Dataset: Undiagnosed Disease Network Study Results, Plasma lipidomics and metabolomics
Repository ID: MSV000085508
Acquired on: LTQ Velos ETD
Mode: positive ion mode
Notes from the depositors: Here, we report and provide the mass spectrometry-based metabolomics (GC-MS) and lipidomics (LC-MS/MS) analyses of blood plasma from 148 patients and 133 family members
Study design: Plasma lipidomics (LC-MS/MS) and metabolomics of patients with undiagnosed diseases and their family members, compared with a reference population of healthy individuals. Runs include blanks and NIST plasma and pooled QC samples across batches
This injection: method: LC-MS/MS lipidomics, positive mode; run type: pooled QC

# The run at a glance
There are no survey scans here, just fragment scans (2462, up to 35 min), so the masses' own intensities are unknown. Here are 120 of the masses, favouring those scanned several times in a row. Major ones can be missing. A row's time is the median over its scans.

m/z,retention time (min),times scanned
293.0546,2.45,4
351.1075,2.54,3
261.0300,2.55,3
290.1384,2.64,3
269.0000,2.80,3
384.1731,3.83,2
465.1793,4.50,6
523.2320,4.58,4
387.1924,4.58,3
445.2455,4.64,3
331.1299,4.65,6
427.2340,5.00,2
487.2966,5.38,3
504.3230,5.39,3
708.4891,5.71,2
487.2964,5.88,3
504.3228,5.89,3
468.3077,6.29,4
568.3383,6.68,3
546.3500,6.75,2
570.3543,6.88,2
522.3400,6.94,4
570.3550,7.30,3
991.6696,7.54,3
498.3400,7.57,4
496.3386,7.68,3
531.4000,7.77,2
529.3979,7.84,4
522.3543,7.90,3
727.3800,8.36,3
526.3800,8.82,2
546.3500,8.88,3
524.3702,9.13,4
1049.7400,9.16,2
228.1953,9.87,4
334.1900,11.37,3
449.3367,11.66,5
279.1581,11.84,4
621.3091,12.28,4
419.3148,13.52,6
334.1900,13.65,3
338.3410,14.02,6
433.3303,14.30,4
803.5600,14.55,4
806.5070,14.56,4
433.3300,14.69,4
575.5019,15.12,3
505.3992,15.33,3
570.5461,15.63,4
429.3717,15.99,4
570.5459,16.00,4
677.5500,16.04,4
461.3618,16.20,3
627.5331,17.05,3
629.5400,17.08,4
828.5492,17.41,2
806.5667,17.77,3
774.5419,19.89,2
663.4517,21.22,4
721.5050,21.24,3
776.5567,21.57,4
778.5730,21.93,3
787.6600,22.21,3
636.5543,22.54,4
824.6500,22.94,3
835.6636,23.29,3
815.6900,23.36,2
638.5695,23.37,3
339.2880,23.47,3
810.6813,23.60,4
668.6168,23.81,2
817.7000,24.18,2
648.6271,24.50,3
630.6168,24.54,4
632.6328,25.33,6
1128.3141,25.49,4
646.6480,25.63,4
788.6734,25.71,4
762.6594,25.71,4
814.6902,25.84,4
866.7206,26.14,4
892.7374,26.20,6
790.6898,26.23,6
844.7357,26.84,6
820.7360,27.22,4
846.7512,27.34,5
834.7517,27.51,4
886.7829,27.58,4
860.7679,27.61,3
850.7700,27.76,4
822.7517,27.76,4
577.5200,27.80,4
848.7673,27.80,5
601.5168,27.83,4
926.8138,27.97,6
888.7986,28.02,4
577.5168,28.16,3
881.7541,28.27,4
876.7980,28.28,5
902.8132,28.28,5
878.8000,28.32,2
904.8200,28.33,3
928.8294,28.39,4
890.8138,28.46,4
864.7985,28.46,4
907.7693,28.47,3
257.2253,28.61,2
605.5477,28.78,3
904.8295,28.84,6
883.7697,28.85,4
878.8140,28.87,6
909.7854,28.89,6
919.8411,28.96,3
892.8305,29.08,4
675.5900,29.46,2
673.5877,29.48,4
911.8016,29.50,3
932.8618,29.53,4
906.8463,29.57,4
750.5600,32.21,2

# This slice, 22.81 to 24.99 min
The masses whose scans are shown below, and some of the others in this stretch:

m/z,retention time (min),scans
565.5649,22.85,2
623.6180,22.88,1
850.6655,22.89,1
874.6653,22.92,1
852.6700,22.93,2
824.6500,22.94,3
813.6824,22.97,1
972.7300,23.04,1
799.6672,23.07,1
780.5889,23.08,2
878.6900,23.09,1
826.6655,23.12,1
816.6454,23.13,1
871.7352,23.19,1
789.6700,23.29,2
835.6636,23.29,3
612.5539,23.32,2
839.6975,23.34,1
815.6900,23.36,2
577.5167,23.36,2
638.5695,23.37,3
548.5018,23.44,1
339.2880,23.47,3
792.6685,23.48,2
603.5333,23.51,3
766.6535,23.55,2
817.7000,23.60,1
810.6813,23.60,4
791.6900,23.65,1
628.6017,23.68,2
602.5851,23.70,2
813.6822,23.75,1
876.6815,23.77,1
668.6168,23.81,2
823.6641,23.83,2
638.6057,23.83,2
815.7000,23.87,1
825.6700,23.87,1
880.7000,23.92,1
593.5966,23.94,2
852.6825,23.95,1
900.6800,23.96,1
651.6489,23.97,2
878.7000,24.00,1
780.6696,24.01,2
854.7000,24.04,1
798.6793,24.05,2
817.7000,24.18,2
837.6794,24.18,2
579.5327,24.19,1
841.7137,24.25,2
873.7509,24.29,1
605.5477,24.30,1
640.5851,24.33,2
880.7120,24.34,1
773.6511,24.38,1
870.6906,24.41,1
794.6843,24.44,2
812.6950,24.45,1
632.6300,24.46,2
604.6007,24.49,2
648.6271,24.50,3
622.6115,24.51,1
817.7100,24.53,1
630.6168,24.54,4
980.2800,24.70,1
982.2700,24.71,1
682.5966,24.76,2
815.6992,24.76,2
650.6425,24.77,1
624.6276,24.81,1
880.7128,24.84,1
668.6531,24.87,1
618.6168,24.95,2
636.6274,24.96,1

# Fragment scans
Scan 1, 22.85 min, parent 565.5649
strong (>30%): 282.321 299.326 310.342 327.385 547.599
The ion is C36H73N2O2+. This scan alone may not settle the call. Much of the strong signal is not assigned to this ion.

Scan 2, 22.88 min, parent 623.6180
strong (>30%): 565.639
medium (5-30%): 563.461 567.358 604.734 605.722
Likely inorganic or metal-containing ion. This scan alone may not settle the call.

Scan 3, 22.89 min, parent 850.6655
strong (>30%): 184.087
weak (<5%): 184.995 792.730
Ion formula probably C50H93NO7P+. This scan alone may not settle the call.

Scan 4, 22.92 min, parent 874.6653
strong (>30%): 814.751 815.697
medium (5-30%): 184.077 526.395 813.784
Ion formula probably C52H93NO7P+. Much of the strong signal is not assigned to this ion.

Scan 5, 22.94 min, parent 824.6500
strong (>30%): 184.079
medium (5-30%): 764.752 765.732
Ion formula probably C48H91NO7P+. Much of the strong signal is not assigned to this ion.

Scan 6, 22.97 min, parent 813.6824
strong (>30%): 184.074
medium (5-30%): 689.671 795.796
Fragments are those of a sphingomyelin. Mass fits SM 42:2;O2, C47H93N2O6P, as [M+H]+.
Fragment ions: 184.074 C5H15NO4P+

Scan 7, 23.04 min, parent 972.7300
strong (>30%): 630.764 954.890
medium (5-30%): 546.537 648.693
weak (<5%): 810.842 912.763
The ion is C54H102NO13+. This scan alone may not settle the call.

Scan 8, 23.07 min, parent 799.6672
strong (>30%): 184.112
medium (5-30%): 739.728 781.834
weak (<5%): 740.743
C46H92N2O6P+; most likely C46H93N2O7P as [M+H-H2O]+. No structure assigned.
Fragment ions: 184.112 C13H14N+

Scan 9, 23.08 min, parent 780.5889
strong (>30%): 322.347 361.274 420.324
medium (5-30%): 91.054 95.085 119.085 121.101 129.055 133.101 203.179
The ion is C45H83NO7P+. Class: Glycerophospholipids.
Fragment ions: 91.054 C7H7+; 95.085 C7H11+; 119.085 C9H11+; 121.101 C9H13+; 129.055 C6H9O3+; 133.101 C10H13+; 203.179 C15H23+; 322.347 C22H44N+; 361.274 C23H37O3+

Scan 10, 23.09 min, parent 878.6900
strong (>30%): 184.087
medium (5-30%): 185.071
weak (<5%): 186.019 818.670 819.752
Ion formula probably C52H95NO7P+. What was isolated is the M+2 isotope of that ion.

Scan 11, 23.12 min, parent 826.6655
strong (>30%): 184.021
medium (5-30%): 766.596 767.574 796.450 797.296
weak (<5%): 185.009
Ion formula probably C48H93NO7P+. This scan alone may not settle the call. Much of the strong signal is not assigned to this ion.

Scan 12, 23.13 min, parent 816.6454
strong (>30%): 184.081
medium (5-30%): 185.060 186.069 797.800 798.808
Ion formula probably C46H91NO8P+.

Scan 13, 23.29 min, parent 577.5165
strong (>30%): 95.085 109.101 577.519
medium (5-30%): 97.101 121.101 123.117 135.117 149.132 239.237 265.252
The ion is C37H69O4+. Class: Glycerolipids.
Fragment ions: 95.085 C7H11+; 97.101 C7H13+; 109.101 C8H13+; 121.101 C9H13+; 123.117 C9H15+; 135.117 C10H15+; 149.132 C11H17+; 239.237 C16H31O+; 265.252 C18H33O+; 577.519 precursor

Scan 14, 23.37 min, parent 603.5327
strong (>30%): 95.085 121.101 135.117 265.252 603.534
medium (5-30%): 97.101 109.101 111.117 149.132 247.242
The ion is C39H71O4+. Class: Glycerolipids.
Fragment ions: 95.085 C7H11+; 97.101 C7H13+; 109.101 C8H13+; 111.117 C8H15+; 121.101 C9H13+; 135.117 C10H15+; 149.132 C11H17+; 247.242 C18H31+; 265.252 C18H33O+; 603.534 precursor

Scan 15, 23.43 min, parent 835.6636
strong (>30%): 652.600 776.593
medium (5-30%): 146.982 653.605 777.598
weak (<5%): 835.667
[M+Na]+ of SM 42:2;O2, C47H93N2O6P.
Fragment ions: 146.982 C2H5NaO4P+; 776.593 C44H84NNaO6P+ (C3H9N lost); 835.667 precursor

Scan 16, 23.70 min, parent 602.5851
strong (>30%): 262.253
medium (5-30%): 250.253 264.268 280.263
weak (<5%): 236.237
The ion is C40H76NO2+.
Fragment ions: 236.237 C16H30N+; 250.253 C17H32N+; 262.253 C18H32N+; 264.268 C18H34N+; 280.263 C18H34NO+

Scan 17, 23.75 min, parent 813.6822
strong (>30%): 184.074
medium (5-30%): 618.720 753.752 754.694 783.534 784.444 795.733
SM 42:2;O2, C47H93N2O6P, [M+H]+; sphingomyelin by its class-specific fragments.

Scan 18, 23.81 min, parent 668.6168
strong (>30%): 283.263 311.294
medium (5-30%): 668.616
Ion formula probably C41H82NO5+.
Fragment ions: 283.263 C18H35O2+; 311.294 C20H39O2+; 668.616 precursor

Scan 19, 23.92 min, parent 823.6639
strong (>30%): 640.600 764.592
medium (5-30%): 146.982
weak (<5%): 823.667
C46H93N2NaO6P+; most likely C46H93N2O6P as [M+Na]+. No structure assigned. Class: Sphingolipids.
Fragment ions: 146.982 C2H5NaO4P+; 764.592 C43H84NNaO6P+ (C3H9N lost); 823.667 precursor

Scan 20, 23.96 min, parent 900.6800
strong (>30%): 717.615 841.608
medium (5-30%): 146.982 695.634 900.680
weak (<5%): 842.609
C52H96NNaO7P+; most likely C52H96NO7P as [M+Na]+. No structure assigned. Class: Glycerophospholipids.
Fragment ions: 146.982 C2H5NaO4P+; 695.634 C47H83O3+; 841.608 C49H87NaO7P+ (C3H9N lost); 900.680 precursor

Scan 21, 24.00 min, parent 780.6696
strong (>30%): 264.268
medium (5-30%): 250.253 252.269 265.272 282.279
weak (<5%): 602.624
C47H90NO7+; most likely C47H91NO8 as [M+H-H2O]+. No structure assigned. Class: Sphingolipids.
Fragment ions: 250.253 C17H32N+; 252.269 C17H34N+; 264.268 C18H34N+; 282.279 C18H36NO+; 602.624 C41H80NO+

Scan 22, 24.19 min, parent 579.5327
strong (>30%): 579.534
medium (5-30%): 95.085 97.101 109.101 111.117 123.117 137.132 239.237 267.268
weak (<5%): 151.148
The ion is C37H71O4+.
Fragment ions: 95.085 C7H11+; 97.101 C7H13+; 109.101 C8H13+; 111.117 C8H15+; 123.117 C9H15+; 137.132 C10H17+; 151.148 C11H19+; 239.237 C16H31O+; 267.268 C18H35O+; 579.534 precursor

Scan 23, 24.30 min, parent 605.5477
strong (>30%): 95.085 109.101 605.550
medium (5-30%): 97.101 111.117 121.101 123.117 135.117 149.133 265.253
C39H73O4+; most likely C39H74O5 as [M+H-H2O]+. No structure assigned.
Fragment ions: 95.085 C7H11+; 97.101 C7H13+; 109.101 C8H13+; 111.117 C8H15+; 121.101 C9H13+; 123.117 C9H15+; 135.117 C10H15+; 149.133 C11H17+; 265.253 C18H33O+; 605.550 precursor

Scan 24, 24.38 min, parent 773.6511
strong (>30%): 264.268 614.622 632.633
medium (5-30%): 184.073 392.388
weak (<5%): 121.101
The ion is C44H90N2O6P+. Class: Organic phosphoric acids and derivatives.
Fragment ions: 184.073 C5H15NO4P+; 264.268 C18H34N+; 392.388 C26H50NO+; 614.622 C42H80NO+; 632.633 C42H82NO2+

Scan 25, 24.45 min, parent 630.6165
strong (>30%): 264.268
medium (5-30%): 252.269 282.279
Lipid: Cer 18:1;O2/24:1 (C42H81NO3, [M+H-H2O]+).
Fragment ions: 252.269 C17H34N+; 264.268 C18H34N+; 282.279 C18H36NO+

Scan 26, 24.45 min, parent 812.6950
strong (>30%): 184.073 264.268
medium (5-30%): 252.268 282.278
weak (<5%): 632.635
Fragments are those of a hexosylceramide. Mass fits HexCer 18:1;O2/24:0, C48H93NO8, as [M+H]+. Double-bond positions are not determined.
Fragment ions: 252.268 C17H34N+; 264.268 C18H34N+; 282.278 C18H36NO+

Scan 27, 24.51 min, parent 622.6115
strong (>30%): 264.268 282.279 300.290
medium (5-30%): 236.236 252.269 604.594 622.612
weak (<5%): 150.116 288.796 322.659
Fragments are those of a ceramide. Mass fits Cer 18:1;O2/22:0, C40H79NO3, as [M+H]+. Double-bond positions are not determined.
Fragment ions: 236.236 C16H30N+; 264.268 C18H34N+; 282.279 C18H36NO+; 300.290 C18H38NO2+; 622.612 precursor

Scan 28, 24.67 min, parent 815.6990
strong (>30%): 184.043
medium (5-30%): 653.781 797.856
Tentatively the lipid SM 42:1;O2 (C47H96N2O6P, [M]+).

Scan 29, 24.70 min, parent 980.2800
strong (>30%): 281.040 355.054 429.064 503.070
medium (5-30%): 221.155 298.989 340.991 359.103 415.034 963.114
Likely siloxane background ion. This scan alone may not settle the call.

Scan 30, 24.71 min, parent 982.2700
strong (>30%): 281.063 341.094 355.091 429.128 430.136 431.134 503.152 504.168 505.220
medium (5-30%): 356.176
Likely siloxane background ion. This scan alone may not settle the call.

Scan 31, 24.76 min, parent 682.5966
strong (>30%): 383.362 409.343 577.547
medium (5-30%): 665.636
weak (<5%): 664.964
The ion is C41H80NO6+. This scan alone may not settle the call.

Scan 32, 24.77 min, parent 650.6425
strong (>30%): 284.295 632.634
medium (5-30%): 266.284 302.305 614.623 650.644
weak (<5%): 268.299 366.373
Tentatively the lipid Cer 42:1;O2 (C42H83NO3, [M+H]+).
Fragment ions: 266.284 C18H36N+; 284.295 C18H38NO+; 302.305 C18H40NO2+; 614.623 C42H80NO+ (2 H2O lost); 632.634 C42H82NO2+ (H2O lost); 650.644 precursor

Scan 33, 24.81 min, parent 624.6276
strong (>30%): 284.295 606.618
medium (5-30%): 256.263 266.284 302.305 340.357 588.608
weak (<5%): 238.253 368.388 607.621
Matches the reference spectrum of Cer 40:0;O2: C40H81NO3, ion [M+H]+. Belongs to ceramide.
Fragment ions: 238.253 C16H32N+; 256.263 C16H34NO+; 266.284 C18H36N+; 284.295 C18H38NO+; 302.305 C18H40NO2+; 340.357 C22H46NO+; 368.388 C24H50NO+; 588.608 C40H78NO+ (2 H2O lost); 606.618 C40H80NO2+ (H2O lost)

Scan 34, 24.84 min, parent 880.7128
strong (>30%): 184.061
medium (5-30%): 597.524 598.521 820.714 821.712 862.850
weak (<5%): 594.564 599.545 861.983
Tentatively the lipid PC O-44:4 (C52H98NO7P, [M+H]+). This scan alone may not settle the call.
Fragment ions: 184.061 C8H10NO4+; 597.524 C40H69O3+; 598.521 C39H68NO3+; 821.712 C51H98O5P+ (CHNO2 lost)

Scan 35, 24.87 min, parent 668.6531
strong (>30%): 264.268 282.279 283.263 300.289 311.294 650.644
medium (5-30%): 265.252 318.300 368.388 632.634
Likely the lipid Cer 42:0;O3 (C42H85NO4, [M+H]+).
Fragment ions: 264.268 C18H34N+; 265.252 C18H33O+; 282.279 C18H36NO+; 283.263 C18H35O2+; 300.289 C18H38NO2+; 311.294 C20H39O2+; 318.300 C18H40NO3+; 368.388 C24H50NO+; 632.634 C42H82NO2+ (2 H2O lost); 650.644 C42H84NO3+ (H2O lost)

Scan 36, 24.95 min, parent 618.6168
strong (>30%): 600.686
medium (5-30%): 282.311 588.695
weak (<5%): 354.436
Likely inorganic or metal-containing ion. This scan alone may not settle the call.

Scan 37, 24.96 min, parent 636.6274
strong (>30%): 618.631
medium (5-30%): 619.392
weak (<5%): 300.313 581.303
The ion is C41H82NO3+. This scan alone may not settle the call. Much of the strong signal is not assigned to this ion.

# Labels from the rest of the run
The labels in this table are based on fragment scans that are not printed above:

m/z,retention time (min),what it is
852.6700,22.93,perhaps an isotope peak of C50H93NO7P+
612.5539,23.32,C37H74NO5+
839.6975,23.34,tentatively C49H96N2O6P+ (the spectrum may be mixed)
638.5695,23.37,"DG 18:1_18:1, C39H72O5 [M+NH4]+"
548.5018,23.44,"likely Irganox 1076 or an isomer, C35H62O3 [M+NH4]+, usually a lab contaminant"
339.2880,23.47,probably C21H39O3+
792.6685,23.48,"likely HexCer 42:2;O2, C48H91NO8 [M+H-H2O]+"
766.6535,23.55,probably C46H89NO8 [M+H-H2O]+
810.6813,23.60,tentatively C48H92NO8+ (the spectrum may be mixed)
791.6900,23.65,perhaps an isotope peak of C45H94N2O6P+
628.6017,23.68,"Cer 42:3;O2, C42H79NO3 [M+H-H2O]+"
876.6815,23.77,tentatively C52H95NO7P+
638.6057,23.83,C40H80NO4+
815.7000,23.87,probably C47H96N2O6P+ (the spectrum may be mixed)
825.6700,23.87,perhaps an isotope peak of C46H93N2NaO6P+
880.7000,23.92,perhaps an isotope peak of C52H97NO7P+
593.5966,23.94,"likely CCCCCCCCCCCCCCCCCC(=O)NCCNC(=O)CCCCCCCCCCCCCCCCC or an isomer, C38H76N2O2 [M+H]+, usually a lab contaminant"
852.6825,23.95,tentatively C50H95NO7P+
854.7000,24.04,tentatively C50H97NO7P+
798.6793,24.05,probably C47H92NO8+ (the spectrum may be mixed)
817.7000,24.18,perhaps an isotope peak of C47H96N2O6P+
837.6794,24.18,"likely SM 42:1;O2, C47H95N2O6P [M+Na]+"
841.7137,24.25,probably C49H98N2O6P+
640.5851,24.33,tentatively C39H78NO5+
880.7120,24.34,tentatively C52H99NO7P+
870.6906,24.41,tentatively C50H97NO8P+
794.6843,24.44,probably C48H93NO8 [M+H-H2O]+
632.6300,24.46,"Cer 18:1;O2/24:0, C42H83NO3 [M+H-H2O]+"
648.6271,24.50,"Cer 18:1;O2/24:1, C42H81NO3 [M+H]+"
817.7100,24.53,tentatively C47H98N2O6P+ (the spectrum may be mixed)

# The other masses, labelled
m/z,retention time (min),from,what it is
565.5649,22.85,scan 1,probably C36H73N2O2+ (the spectrum may be mixed)
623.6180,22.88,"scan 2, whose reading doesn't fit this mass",not assigned
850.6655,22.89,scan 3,tentatively C50H93NO7P+
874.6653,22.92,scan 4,tentatively C52H93NO7P+ (the spectrum may be mixed)
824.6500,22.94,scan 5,tentatively C48H91NO7P+ (the spectrum may be mixed)
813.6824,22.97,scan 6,"SM 42:2;O2, C47H93N2O6P [M+H]+"
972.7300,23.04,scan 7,probably C54H102NO13+
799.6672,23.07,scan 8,probably C46H93N2O7P [M+H-H2O]+
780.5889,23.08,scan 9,C45H83NO7P+
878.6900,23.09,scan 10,perhaps an isotope peak of C52H95NO7P+
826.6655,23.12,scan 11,tentatively C48H93NO7P+ (the spectrum may be mixed)
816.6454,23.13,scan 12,tentatively C46H91NO8P+
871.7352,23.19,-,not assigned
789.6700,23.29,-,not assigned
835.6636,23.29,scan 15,"SM 42:2;O2, C47H93N2O6P [M+Na]+"
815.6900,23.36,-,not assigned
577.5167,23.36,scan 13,C37H69O4+
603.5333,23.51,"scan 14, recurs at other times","C39H71O4+ (perhaps background, or a peak's tail)"
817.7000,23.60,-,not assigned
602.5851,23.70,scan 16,C40H76NO2+
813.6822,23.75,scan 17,"SM 42:2;O2, C47H93N2O6P [M+H]+"
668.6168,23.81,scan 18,tentatively C41H82NO5+
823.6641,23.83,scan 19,probably C46H93N2O6P [M+Na]+
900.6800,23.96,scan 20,probably C52H96NO7P [M+Na]+
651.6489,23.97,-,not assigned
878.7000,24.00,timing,probably [M+H]+ of the molecule that gives 900.6800 (C52H96NO7P)
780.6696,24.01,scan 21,probably C47H91NO8 [M+H-H2O]+
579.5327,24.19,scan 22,C37H71O4+
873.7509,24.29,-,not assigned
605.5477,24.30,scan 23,probably C39H74O5 [M+H-H2O]+
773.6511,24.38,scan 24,C44H90N2O6P+
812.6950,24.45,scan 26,"HexCer 18:1;O2/24:0, C48H93NO8 [M+H]+"
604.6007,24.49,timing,probably [M+H-H2O]+ of the molecule that gives 622.6115 (Cer 18:1;O2/22:0)
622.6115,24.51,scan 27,"Cer 18:1;O2/22:0, C40H79NO3 [M+H]+"
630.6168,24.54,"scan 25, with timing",probably [M+H-H2O]+ of the molecule that gives 648.6271 (Cer 18:1;O2/24:1)
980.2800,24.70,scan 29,probably a siloxane background ion
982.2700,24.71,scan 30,probably a siloxane background ion
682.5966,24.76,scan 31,probably C41H80NO6+
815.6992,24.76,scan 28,"tentatively SM 42:1;O2, C47H96N2O6P [M]+"
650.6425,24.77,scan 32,"tentatively Cer 42:1;O2, C42H83NO3 [M+H]+"
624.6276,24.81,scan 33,"putatively Cer 40:0;O2, C40H81NO3 [M+H]+"
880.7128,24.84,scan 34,"tentatively PC O-44:4, C52H98NO7P [M+H]+"
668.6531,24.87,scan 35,"likely Cer 42:0;O3, C42H85NO4 [M+H]+"
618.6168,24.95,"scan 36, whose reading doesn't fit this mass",not assigned
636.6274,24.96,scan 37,probably C41H82NO3+ (the spectrum may be mixed)

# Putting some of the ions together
- At 23.96 min, 2 masses probably come from one molecule, C52H96NO7P: 900.6800 [M+Na]+ and 878.7000 [M+H]+.
- At 24.50 min, 2 masses probably come from one molecule, Cer 18:1;O2/24:1 (C42H81NO3): 648.6271 [M+H]+ and 630.6168 [M+H-H2O]+.
- At 24.51 min, 2 masses probably come from one molecule, Cer 18:1;O2/22:0 (C40H79NO3): 622.6115 [M+H]+ and 604.6007 [M+H-H2O]+.